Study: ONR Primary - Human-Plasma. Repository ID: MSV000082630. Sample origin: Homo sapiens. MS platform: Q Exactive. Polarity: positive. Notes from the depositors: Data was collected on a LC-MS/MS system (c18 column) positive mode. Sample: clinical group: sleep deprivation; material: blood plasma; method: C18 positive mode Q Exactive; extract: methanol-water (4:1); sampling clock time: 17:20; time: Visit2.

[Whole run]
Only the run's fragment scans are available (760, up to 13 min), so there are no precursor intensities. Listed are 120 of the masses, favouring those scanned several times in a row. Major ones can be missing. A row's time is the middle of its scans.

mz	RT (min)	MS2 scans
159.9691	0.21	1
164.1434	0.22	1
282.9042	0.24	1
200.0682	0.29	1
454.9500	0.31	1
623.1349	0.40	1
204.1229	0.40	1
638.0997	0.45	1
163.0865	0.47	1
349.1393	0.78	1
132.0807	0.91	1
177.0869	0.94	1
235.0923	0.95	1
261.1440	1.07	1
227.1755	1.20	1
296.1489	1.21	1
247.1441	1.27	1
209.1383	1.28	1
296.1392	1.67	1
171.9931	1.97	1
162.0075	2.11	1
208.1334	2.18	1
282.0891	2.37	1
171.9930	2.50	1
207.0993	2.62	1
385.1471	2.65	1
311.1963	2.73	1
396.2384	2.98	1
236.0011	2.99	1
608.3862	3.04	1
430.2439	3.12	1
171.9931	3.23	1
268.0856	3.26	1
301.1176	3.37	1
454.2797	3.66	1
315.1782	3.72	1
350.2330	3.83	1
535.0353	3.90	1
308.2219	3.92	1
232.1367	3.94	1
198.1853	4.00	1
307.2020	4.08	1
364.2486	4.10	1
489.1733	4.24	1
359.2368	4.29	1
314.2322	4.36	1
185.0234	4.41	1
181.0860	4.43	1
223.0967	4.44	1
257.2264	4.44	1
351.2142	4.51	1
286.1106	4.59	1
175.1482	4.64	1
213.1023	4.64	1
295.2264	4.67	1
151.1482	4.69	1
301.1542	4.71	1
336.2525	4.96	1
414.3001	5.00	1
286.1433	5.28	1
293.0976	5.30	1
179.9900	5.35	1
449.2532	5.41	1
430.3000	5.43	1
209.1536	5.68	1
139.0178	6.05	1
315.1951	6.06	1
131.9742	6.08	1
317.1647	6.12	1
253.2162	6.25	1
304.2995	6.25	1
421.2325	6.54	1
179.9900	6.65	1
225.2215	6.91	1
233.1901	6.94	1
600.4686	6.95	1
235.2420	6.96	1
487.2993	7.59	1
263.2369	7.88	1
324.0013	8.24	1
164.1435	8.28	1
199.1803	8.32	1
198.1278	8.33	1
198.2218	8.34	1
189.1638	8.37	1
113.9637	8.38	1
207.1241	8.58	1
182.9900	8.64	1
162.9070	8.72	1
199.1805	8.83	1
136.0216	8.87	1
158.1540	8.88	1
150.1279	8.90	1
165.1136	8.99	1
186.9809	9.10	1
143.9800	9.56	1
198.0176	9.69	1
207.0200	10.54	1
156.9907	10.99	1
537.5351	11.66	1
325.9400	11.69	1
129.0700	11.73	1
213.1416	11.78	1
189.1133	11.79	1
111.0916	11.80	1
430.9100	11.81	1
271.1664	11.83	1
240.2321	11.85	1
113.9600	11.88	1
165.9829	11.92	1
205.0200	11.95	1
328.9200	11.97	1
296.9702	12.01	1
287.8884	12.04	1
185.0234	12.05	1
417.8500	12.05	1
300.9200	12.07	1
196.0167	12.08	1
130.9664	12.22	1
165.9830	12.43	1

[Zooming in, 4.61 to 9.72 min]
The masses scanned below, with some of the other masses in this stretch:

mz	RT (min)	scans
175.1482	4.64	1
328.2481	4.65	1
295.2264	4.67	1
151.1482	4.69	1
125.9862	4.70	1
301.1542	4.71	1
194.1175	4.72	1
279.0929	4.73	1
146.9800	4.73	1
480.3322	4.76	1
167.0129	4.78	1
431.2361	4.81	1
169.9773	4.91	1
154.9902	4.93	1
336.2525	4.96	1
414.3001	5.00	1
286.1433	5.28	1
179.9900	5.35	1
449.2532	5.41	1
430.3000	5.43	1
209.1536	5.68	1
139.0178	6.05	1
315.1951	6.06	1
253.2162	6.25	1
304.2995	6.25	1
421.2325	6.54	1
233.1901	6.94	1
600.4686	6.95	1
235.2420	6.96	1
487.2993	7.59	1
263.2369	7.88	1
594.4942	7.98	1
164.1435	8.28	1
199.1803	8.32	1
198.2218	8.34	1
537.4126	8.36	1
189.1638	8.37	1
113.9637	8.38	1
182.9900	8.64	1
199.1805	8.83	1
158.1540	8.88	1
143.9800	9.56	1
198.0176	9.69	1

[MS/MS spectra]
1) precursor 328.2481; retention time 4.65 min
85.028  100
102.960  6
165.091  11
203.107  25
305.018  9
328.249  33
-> Tentative composition C18H34NO4+. Confidence 0.90.
Annotated peaks:
  85.028 C4H5O2+
  165.091 C10H13O2+
  328.249 C18H34NO4+ precursor

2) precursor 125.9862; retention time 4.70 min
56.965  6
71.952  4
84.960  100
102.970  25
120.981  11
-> Reads as calcium adduct ion (CaC3H4NO2+). Confidence 0.65.

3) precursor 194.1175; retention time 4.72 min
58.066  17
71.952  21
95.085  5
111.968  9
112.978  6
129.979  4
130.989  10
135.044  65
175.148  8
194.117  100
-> C11H16NO2+; most likely C11H16NO2 as [M]+. No structure assigned. Confidence 0.80.
Possible structures for C11H16NO2 [M]+ (probability):
  (4-carboxyphenyl)methyl-trimethylazanium, C[N+](C)(C)Cc1ccc(C(=O)O)cc1 (0.48)
  (3-carboxyphenyl)methyl-trimethylazanium, C[N+](C)(C)Cc1cccc(C(=O)O)c1 (0.03)
  not listed (0.49)
Annotated peaks:
  58.066 C3H8N+
  95.085 C7H11+ loss of C4H5NO2
  135.044 C8H7O2+ loss of C3H9N
  194.117 C11H16NO2+ precursor

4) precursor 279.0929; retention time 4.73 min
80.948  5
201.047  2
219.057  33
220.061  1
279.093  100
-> Tentative composition C18H16OP+.

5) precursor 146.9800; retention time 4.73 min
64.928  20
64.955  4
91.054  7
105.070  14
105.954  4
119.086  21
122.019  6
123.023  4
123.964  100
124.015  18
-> Likely inorganic or metal-containing ion. This scan alone may not settle the call. Confidence 0.76.

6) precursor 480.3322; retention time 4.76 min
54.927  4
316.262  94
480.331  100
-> Composition C27H46NO6+; not identified further. This scan alone may not settle the call. Confidence 0.93.
Annotated peaks:
  316.262 C21H34NO+
  480.331 C27H46NO6+ precursor

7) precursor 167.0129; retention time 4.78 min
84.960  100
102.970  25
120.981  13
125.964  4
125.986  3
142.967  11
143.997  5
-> Likely inorganic or metal-containing ion. Confidence 0.80.

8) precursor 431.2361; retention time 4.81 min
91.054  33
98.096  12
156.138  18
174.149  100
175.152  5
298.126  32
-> Tentative formulas, best first: C24H35N2O3S+, score 0.77. Top candidate: [M+H]+ of C24H34N2O3S. Assuming C24H35N2O3S+: peaks explained: 298.126 C18H20NOS+, 174.149 C9H20NO2+, 156.138 C9H18NO+, 98.096 C6H12N+, 91.054 C7H7+.

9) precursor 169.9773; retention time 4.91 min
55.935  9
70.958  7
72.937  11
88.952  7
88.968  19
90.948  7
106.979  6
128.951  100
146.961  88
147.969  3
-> Likely inorganic or metal-containing ion. Confidence 0.80.

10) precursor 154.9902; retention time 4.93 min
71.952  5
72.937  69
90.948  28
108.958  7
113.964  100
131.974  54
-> Likely inorganic or metal-containing ion. Confidence 0.80.

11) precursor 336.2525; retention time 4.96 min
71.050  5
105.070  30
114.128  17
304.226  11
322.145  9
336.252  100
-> Tentative composition C20H34NO3+. This scan alone may not settle the call. Confidence 0.85.
Annotated peaks:
  71.050 C4H7O+
  105.070 C8H9+
  114.128 C7H16N+
  304.226 C19H30NO2+ loss of CH4O
  336.252 C20H34NO3+ precursor

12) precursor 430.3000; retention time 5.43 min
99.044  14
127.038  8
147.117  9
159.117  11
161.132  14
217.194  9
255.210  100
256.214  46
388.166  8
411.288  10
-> By mass alone: 161.132 C12H17+, 147.117 C11H15+, 99.044 C5H7O2+.

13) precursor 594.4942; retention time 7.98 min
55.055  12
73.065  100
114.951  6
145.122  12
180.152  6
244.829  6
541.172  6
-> Tentative composition C32H68NO8+. Confidence 0.52.
Possible structures for C32H64O8 [M+NH4]+ (probability):
  1,6,11,16,21,26,31,36-octaoxacyclotetracontane, C1CCOCCCCOCCCCOCCCCOCCCCOCCCCOCCCCOCCCCOC1 (0.32)
  not listed (0.68)
Annotated peaks:
  55.055 C4H7+
  73.065 C4H9O+
  145.122 C8H17O2+

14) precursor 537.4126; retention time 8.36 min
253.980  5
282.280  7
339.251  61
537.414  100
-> Tentative composition C30H58NaO6+. Confidence 0.74.
Annotated peaks:
  339.251 C18H36NaO4+
  537.414 C30H58NaO6+ precursor

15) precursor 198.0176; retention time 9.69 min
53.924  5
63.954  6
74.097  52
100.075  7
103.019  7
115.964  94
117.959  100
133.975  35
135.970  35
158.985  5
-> Likely inorganic or metal-containing ion. Confidence 0.80.

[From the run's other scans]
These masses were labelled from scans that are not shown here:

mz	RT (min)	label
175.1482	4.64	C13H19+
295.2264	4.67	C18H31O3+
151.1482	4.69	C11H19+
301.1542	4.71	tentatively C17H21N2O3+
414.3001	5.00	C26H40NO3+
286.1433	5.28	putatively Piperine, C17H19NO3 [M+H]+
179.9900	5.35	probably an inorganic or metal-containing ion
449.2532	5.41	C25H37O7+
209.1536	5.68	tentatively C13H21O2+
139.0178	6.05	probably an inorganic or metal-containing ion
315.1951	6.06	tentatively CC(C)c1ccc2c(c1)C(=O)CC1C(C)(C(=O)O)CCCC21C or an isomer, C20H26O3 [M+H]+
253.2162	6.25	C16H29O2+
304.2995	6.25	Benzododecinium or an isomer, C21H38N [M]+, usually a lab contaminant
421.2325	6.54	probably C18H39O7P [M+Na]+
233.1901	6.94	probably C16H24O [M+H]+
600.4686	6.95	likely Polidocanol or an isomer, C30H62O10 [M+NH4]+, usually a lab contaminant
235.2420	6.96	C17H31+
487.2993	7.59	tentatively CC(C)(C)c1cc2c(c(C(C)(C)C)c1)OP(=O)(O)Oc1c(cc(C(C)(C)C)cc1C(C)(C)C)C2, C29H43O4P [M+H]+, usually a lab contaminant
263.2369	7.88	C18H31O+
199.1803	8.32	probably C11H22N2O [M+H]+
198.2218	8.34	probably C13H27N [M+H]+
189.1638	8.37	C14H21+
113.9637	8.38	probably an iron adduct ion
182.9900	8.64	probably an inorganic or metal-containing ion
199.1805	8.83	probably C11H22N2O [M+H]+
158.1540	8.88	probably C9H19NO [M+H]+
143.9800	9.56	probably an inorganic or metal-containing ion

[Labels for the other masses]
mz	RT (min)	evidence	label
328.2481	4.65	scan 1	tentatively C18H34NO4+
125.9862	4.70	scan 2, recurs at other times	probably a calcium adduct ion (perhaps background, or a peak's tail)
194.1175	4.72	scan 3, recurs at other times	probably C11H16NO2 [M]+ (perhaps background, or a peak's tail)
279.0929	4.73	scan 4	tentatively C18H16OP+
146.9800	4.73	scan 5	probably an inorganic or metal-containing ion
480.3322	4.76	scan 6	probably C27H46NO6+
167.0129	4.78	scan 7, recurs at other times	probably an inorganic or metal-containing ion (perhaps background, or a peak's tail)
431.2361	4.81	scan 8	unknown
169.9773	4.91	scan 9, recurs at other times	probably an inorganic or metal-containing ion (perhaps background, or a peak's tail)
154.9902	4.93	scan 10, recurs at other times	probably an inorganic or metal-containing ion (perhaps background, or a peak's tail)
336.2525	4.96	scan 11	tentatively C20H34NO3+
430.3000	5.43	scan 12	unknown
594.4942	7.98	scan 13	tentatively C32H68NO8+
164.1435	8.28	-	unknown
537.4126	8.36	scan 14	tentatively C30H58NaO6+
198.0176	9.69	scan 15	probably an inorganic or metal-containing ion